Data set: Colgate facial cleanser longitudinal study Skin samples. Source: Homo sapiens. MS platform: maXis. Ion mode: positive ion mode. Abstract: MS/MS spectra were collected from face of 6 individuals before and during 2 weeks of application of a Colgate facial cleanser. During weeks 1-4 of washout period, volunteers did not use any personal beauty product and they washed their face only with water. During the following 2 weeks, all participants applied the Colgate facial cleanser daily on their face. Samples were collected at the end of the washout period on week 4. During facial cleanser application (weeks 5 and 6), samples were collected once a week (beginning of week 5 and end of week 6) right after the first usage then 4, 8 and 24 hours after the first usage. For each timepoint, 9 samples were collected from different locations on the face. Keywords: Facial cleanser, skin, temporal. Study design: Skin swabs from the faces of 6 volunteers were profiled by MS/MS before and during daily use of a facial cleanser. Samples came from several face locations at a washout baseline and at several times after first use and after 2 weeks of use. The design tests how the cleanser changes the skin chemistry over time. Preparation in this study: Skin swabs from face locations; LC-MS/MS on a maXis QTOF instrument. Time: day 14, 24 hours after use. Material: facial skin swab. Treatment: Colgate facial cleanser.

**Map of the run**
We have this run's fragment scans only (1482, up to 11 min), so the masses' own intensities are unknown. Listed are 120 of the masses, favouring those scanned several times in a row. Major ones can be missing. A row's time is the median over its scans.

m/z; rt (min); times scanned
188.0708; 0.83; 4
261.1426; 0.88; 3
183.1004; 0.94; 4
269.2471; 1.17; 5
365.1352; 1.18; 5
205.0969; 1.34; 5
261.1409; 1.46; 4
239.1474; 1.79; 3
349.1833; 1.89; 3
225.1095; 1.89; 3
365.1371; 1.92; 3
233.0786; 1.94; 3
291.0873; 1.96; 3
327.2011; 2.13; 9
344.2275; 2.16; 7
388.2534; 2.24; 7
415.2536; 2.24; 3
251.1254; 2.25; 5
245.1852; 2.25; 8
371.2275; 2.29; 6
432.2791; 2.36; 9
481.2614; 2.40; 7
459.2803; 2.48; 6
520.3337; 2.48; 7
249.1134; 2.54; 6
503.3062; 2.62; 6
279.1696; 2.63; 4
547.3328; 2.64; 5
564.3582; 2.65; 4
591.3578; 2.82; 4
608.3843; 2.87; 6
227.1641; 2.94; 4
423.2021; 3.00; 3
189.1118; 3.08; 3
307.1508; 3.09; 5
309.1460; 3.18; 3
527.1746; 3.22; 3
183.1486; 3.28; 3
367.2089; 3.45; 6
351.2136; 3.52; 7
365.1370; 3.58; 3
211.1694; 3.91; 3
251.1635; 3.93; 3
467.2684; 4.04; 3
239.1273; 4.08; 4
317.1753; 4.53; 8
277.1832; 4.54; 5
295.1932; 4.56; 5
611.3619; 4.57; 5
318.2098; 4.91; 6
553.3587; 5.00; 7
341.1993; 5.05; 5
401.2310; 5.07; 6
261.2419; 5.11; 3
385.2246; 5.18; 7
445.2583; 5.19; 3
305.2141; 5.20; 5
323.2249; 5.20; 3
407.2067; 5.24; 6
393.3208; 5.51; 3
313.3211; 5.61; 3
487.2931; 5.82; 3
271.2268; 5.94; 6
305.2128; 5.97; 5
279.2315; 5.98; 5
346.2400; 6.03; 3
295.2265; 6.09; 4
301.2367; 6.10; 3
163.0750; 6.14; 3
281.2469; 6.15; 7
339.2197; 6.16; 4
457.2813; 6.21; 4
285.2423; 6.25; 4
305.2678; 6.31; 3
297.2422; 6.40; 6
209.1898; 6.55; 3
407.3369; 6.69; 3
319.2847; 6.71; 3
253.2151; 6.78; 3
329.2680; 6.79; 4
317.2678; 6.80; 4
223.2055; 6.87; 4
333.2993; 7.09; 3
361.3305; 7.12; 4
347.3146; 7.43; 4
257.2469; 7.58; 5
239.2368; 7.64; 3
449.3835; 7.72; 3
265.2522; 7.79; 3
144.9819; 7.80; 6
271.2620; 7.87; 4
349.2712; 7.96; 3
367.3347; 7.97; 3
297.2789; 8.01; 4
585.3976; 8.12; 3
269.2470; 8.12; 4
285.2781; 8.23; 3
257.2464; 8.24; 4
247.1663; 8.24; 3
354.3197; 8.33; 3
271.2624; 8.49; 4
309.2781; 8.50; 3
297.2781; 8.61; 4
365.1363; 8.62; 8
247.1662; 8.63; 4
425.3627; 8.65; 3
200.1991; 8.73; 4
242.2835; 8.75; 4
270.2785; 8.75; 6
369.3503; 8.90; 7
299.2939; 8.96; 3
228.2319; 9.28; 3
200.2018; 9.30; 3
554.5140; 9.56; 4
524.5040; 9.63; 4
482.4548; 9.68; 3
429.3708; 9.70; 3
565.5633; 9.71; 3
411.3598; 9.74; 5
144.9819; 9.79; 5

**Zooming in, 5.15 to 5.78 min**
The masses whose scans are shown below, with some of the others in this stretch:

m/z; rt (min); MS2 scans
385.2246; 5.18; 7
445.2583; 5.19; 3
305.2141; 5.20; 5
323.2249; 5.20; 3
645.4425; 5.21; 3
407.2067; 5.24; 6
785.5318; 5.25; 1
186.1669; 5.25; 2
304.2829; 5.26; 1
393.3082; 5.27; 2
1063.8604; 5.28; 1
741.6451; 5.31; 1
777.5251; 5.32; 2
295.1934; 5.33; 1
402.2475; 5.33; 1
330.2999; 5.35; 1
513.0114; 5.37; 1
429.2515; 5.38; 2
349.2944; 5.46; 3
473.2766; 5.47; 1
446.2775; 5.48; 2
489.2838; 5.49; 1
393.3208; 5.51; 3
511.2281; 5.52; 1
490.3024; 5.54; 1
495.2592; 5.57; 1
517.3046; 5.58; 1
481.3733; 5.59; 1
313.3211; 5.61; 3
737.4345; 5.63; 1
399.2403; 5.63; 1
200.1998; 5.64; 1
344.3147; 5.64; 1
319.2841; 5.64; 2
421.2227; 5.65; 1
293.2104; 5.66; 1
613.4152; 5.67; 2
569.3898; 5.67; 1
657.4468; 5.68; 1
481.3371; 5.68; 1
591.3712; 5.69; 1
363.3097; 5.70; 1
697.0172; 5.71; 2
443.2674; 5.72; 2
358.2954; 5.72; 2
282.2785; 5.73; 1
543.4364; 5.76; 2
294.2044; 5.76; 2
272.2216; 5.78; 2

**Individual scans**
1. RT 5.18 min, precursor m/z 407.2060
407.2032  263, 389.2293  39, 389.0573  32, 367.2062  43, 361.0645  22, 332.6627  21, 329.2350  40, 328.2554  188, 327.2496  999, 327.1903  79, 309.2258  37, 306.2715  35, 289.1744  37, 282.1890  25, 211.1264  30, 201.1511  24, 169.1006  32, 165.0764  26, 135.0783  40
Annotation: Ion C17H36NaO7S+, likely [M+Na]+ of C17H36O7S; structure open. Likely class: Organic sulfuric acids and derivatives. A better scan would help confirm this.
Chance of each structure for C17H36O7S [M+Na]+:
  2-[2-(2-undecoxyethoxy)ethoxy]ethyl hydrogen sulfate, CCCCCCCCCCCOCCOCCOCCOS(=O)(=O)O: 0.38
  not listed: 0.62
Fragment ions:
  327.2496 = C17H36NaO4+
  407.2032 = precursor

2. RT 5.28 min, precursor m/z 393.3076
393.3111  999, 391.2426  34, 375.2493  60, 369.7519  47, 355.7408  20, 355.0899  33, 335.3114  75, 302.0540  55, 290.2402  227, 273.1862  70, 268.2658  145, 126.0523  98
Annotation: Tentative composition C21H42N2NaO3+. A better scan would help confirm this.

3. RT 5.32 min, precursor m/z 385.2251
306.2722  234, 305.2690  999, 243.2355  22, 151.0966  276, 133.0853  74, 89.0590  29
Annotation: Comes out with scan 1, and the two masses fit one molecule, C17H36O7S, as [M+Na]+ there and [M+H]+ here. Tentatively 2-[2-(2-undecoxyethoxy)ethoxy]ethyl hydrogen sulfate, CCCCCCCCCCCOCCOCCOCCOS(=O)(=O)O or a related isomer (C17H36O7S, [M+H]+). Likely class: Organic sulfuric acids and derivatives.
Fragment ions:
  133.0853 = C6H13O3+
  151.0966 = C6H15O4+
  305.2690 = C17H37O4+

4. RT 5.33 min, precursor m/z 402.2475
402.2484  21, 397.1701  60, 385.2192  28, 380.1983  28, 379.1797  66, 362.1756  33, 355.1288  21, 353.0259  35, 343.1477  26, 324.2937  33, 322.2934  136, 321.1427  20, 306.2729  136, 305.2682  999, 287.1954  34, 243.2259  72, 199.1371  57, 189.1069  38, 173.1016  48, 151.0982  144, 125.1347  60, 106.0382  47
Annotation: Ion C17H40NO7S+, likely [M+NH4]+ of C17H36O7S; structure open. A better scan would help confirm this.
Chance of each structure for C17H36O7S [M+NH4]+:
  2-[2-(2-undecoxyethoxy)ethoxy]ethyl hydrogen sulfate, CCCCCCCCCCCOCCOCCOCCOS(=O)(=O)O: 0.34
  not listed: 0.66
Fragment ions:
  305.2682 = C17H37O4+
  402.2484 = precursor

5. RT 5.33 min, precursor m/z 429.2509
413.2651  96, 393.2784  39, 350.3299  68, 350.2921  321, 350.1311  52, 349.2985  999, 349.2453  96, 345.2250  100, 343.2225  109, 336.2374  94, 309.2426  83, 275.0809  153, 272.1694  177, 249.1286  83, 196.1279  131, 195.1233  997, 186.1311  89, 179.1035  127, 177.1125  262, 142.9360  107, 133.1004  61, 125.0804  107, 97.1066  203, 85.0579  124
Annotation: Composition C19H41O8S+; not identified further. A better scan would help confirm this.

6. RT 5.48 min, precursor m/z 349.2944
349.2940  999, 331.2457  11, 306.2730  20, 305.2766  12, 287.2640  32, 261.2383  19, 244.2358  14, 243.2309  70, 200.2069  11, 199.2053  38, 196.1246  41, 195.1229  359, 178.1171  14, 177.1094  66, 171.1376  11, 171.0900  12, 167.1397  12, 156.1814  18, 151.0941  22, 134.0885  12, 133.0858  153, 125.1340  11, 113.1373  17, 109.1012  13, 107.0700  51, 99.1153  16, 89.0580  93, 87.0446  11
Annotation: Ion C19H41O5+, likely [M+H]+ of C19H40O5; structure open. A better scan would help confirm this.
Chance of each structure for C19H40O5 [M+H]+:
  2-[2-[2-(2-undecoxyethoxy)ethoxy]ethoxy]ethanol, CCCCCCCCCCCOCCOCCOCCOCCO: 0.31
  2-[2-[2-[2-(2-methyldecoxy)ethoxy]ethoxy]ethoxy]ethanol, CCCCCCCCC(C)COCCOCCOCCOCCO: 0.03
  not listed: 0.66
Fragment ions:
  107.0700 = C4H11O3+
  195.1229 = C8H19O5+
  199.2053 = C13H27O+
  243.2309 = C15H31O2+
  349.2940 = precursor

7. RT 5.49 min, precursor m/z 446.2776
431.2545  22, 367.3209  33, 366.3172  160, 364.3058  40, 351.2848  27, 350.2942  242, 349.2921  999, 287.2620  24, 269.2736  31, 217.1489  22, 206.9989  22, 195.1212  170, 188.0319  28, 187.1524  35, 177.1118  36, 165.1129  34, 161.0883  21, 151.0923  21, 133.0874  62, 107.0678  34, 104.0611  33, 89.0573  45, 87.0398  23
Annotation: Tentatively CCCCCCCCCCCOCCOCCOCCOCCOS(=O)(=O)O or a related isomer (C19H40O8S, [M+NH4]+). Likely class: Organic sulfuric acids and derivatives.
Fragment ions:
  349.2921 = C19H41O5+
  364.3058 = C19H42NO5+

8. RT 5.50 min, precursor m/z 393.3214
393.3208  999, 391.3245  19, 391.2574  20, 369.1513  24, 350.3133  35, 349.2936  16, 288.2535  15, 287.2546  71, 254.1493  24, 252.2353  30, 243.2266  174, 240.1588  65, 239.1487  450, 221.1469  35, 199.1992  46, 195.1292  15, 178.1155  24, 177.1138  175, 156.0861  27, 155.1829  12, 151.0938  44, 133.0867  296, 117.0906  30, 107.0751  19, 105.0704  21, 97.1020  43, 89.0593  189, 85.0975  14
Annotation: Ion C21H45O6+, likely [M+H]+ of C21H44O6; structure open. Likely class: Organooxygen compounds. A better scan would help confirm this.
Chance of each structure for C21H44O6 [M+H]+:
  2-[2-[2-[2-(2-undecoxyethoxy)ethoxy]ethoxy]ethoxy]ethanol, CCCCCCCCCCCOCCOCCOCCOCCOCCO: 0.32
  not listed: 0.68
Fragment ions:
  97.1020 = C7H13+
  105.0704 = C8H9+
  117.0906 = C6H13O2+
  239.1487 = C10H23O6+
  393.3208 = precursor

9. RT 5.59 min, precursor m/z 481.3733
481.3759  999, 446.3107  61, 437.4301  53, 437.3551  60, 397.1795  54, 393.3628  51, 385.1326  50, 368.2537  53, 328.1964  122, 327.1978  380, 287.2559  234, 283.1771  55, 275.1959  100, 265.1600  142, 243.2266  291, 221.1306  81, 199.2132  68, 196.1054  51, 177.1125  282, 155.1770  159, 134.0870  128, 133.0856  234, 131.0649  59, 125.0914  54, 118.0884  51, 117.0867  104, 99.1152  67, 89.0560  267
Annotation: Tentative composition C25H53O8+. The call may need more than this one scan.

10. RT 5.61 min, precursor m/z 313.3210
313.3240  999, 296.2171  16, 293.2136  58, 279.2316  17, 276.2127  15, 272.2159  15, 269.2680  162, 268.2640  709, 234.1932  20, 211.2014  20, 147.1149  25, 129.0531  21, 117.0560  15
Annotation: Precursor loses C2H7N to 268.2640. Formula candidates: C19H41N2O+, score 0.13. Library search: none.

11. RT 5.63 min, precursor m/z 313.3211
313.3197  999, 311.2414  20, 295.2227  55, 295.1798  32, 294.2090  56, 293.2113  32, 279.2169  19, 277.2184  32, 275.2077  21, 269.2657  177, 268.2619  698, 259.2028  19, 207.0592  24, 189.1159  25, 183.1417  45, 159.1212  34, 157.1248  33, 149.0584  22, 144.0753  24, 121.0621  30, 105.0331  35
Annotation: Ion C19H41N2O+, likely [M+H]+ of C19H40N2O; structure open. A better scan would help confirm this.
Chance of each structure for C19H40N2O [M+H]+:
  N-[3-(dimethylamino)propyl]tetradecanamide, CCCCCCCCCCCCCC(=O)NCCCN(C)C: 0.11
  not listed: 0.89
Fragment ions:
  268.2619 = C17H34NO+
  313.3197 = precursor

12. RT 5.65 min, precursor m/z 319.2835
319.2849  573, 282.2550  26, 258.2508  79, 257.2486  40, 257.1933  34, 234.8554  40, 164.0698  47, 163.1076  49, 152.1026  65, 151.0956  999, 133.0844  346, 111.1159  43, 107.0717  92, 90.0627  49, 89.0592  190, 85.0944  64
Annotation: Ion C18H39O4+, likely [M+H]+ of C18H38O4; structure open. Likely class: Organooxygen compounds.
Fragment ions:
  111.1159 = C8H15+
  151.0956 = C6H15O4+
  319.2849 = precursor

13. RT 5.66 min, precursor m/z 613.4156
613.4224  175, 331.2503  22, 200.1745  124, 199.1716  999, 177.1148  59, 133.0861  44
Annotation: Tentative composition C30H61O12+. This ion alone may not settle the call. Some main peaks are unassigned, so the spectrum may be mixed.

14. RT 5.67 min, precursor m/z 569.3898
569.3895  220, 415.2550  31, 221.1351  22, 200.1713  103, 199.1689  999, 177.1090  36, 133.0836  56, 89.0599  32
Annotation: [M+H]+ of C28H56O11; best candidate, uncertain: CCCCCCCCCC(=O)OCCOCCOCCOCCOCCOCCOCCOCCOCCO.
Chance of each structure for C28H56O11 [M+H]+:
  CCCCCCCCCC(=O)OCCOCCOCCOCCOCCOCCOCCOCCOCCO: 0.68
  not listed: 0.32
Fragment ions:
  199.1689 = C12H23O2+
  569.3895 = precursor

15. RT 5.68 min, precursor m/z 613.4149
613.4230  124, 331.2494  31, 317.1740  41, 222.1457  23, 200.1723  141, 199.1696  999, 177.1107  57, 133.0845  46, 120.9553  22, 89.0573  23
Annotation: [M+H]+ of C30H60O12; best candidate, uncertain: CCCCCCCCCC(=O)OCCOCCOCCOCCOCCOCCOCCOCCOCCOCCO. Likely class: Fatty Acyls.
Chance of each structure for C30H60O12 [M+H]+:
  CCCCCCCCCC(=O)OCCOCCOCCOCCOCCOCCOCCOCCOCCOCCO: 0.68
  not listed: 0.32
Fragment ions:
  133.0845 = C6H13O3+
  177.1107 = C8H17O4+
  199.1696 = C12H23O2+
  317.1740 = C19H25O4+

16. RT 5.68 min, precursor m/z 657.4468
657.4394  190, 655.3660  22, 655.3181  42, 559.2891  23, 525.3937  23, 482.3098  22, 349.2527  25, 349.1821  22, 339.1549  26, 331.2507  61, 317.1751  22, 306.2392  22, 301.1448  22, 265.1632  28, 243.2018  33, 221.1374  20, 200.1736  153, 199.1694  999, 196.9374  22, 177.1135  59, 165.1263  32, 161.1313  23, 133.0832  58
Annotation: Tentative composition C32H65O13+. A better scan would help confirm this.
Chance of each structure for C32H64O13 [M+H]+:
  CCCCCCCCCC(=O)OCCOCCOCCOCCOCCOCCOCCOCCOCCOCCOCCO: 0.13
  not listed: 0.87
Fragment ions:
  199.1694 = C12H23O2+
  657.4394 = precursor

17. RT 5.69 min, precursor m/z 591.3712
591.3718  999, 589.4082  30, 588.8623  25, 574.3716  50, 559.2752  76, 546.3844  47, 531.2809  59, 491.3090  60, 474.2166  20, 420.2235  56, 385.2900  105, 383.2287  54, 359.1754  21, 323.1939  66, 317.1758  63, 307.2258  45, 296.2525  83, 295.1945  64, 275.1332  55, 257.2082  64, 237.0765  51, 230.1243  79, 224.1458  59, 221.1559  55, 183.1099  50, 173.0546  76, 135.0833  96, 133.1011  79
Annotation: Appears at about the same time as scan 14, and the two masses fit one molecule, C28H56O11, as [M+H]+ there and [M+Na]+ here. The ion is then C28H56NaO11+.

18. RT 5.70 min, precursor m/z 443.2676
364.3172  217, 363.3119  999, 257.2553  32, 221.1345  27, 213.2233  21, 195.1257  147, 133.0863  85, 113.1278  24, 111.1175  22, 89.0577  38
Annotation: Ion C20H43O8S+, likely [M+H]+ of C20H42O8S; structure open. A better scan would help confirm this.
Chance of each structure for C20H42O8S [M+H]+:
  CCCCCCCCCCCCOCCOCCOCCOCCOS(=O)(=O)O: 0.36
  not listed: 0.64
Fragment ions:
  133.0863 = C6H13O3+
  363.3119 = C20H43O5+

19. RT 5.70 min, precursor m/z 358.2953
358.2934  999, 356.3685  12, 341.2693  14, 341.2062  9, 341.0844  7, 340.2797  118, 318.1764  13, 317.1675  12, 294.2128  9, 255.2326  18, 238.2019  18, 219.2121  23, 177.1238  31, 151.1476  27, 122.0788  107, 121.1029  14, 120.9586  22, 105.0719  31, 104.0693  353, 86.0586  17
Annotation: Composition C20H40NO4+; not identified further. A better scan would help confirm this.
Fragment ions:
  86.0586 = C4H8NO+
  104.0693 = C4H10NO2+
  151.1476 = C11H19+
  255.2326 = C16H31O2+
  341.2693 = C20H37O4+
  358.2934 = precursor

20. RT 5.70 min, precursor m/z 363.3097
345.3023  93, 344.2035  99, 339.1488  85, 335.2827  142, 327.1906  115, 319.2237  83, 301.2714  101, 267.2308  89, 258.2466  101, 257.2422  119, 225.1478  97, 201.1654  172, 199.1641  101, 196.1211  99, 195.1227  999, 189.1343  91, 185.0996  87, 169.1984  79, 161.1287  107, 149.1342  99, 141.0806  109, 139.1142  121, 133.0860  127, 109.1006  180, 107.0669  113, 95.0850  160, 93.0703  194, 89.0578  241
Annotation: Small ions: 95.0850 C7H11+, 93.0703 C7H9+. Formula candidates: C20H43O5+, score 0.38. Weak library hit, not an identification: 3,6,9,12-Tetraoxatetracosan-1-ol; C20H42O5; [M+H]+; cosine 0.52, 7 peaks.

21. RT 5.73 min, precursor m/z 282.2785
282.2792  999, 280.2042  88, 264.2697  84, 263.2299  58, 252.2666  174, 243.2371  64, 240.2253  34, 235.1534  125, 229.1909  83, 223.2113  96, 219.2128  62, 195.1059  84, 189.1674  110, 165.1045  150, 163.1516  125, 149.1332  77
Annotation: Tentative composition C18H36NO+.

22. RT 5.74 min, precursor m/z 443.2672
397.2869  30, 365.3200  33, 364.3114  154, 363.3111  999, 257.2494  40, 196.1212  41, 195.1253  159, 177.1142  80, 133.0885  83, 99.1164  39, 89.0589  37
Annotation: Tentatively CCCCCCCCCCCCOCCOCCOCCOCCOS(=O)(=O)O or a related isomer (C20H42O8S, [M+H]+). A better scan would help confirm this.
Fragment ions:
  363.3111 = C20H43O5+

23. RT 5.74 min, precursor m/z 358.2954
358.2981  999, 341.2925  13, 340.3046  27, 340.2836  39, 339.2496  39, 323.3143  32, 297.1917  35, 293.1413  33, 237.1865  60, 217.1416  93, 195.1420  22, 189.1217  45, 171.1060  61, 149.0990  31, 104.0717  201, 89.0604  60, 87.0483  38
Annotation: Precursor loses H2O to 340.2836. Small ions: 104.0717 C4H10NO2+, 89.0604 C4H9O2+. Commonly read as 89.0604 (polyethylene glycol unit), though other structures fit. No formula scored well. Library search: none.

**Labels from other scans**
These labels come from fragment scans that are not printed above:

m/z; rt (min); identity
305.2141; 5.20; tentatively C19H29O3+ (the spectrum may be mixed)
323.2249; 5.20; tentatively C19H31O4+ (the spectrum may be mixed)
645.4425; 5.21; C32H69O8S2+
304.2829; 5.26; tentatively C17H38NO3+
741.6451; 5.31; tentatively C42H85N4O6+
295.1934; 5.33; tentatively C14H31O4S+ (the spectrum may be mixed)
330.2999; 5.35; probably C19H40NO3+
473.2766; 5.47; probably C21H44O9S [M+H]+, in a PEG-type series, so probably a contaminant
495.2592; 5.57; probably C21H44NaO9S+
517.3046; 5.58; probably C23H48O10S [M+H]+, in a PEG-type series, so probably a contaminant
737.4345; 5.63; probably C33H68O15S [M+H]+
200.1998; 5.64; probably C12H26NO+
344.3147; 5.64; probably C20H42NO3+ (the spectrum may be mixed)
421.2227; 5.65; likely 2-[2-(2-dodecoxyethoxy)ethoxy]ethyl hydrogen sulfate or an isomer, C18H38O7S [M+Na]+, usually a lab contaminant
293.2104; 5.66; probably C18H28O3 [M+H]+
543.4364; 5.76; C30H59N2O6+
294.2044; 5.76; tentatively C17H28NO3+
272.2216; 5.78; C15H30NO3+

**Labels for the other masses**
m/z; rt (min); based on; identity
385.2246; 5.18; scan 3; tentatively 2-[2-(2-undecoxyethoxy)ethoxy]ethyl hydrogen sulfate or an isomer, C17H36O7S [M+H]+, usually a lab contaminant
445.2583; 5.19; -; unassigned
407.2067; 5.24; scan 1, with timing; probably [M+Na]+ of the molecule that gives 385.2246 (C17H36O7S), usually a lab contaminant
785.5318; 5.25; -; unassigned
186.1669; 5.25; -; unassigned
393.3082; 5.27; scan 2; tentatively C21H42N2NaO3+
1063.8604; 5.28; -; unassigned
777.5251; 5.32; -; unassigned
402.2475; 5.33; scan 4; probably C17H36O7S [M+NH4]+
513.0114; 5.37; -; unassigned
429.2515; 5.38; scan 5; probably C19H41O8S+, in a PEG-type series, so probably a contaminant
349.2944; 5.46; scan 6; probably C19H40O5 [M+H]+
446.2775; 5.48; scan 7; tentatively CCCCCCCCCCCOCCOCCOCCOCCOS(=O)(=O)O or an isomer, C19H40O8S [M+NH4]+, usually a lab contaminant
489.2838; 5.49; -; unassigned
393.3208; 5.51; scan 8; probably C21H44O6 [M+H]+
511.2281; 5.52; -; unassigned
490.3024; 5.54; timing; probably [M+NH4]+ of the molecule that gives 473.2766 (C21H44O9S), in a PEG-type series, so probably a contaminant
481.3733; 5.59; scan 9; tentatively C25H53O8+
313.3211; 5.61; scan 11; probably C19H40N2O [M+H]+
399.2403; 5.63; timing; probably [M+H]+ of the molecule that gives 421.2227 (C18H38O7S), usually a lab contaminant
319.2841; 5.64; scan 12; probably C18H38O4 [M+H]+
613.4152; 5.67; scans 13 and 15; tentatively CCCCCCCCCC(=O)OCCOCCOCCOCCOCCOCCOCCOCCOCCOCCO, C30H60O12 [M+H]+, usually a lab contaminant
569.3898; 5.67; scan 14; tentatively CCCCCCCCCC(=O)OCCOCCOCCOCCOCCOCCOCCOCCOCCO, C28H56O11 [M+H]+, usually a lab contaminant
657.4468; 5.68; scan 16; tentatively C32H65O13+
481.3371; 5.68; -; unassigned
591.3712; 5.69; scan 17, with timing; probably [M+Na]+ of the molecule that gives 569.3898 (tentatively CCCCCCCCCC(=O)OCCOCCOCCOCCOCCOCCOCCOCCOCCO), usually a lab contaminant
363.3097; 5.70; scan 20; unassigned
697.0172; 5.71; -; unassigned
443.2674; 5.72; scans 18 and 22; tentatively CCCCCCCCCCCCOCCOCCOCCOCCOS(=O)(=O)O or an isomer, C20H42O8S [M+H]+, usually a lab contaminant
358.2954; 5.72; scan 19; probably C20H40NO4+
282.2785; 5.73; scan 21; tentatively C18H36NO+

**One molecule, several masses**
- At 5.18 min, 2 masses probably come from one molecule, tentatively 2-[2-(2-undecoxyethoxy)ethoxy]ethyl hydrogen sulfate or an isomer (C17H36O7S), usually a lab contaminant: 385.2246 [M+H]+ and 407.2067 [M+Na]+.
- At 5.47 min, 2 masses probably come from one molecule, C21H44O9S, in a PEG-type series, so probably a contaminant: 473.2766 [M+H]+ and 490.3024 [M+NH4]+.
- At 5.65 min, 2 masses probably come from one molecule, likely 2-[2-(2-dodecoxyethoxy)ethoxy]ethyl hydrogen sulfate or an isomer (C18H38O7S), usually a lab contaminant: 421.2227 [M+Na]+ and 399.2403 [M+H]+.
- At 5.67 min, 2 masses probably come from one molecule, tentatively CCCCCCCCCC(=O)OCCOCCOCCOCCOCCOCCOCCOCCOCCO (C28H56O11), usually a lab contaminant: 569.3898 [M+H]+ and 591.3712 [M+Na]+.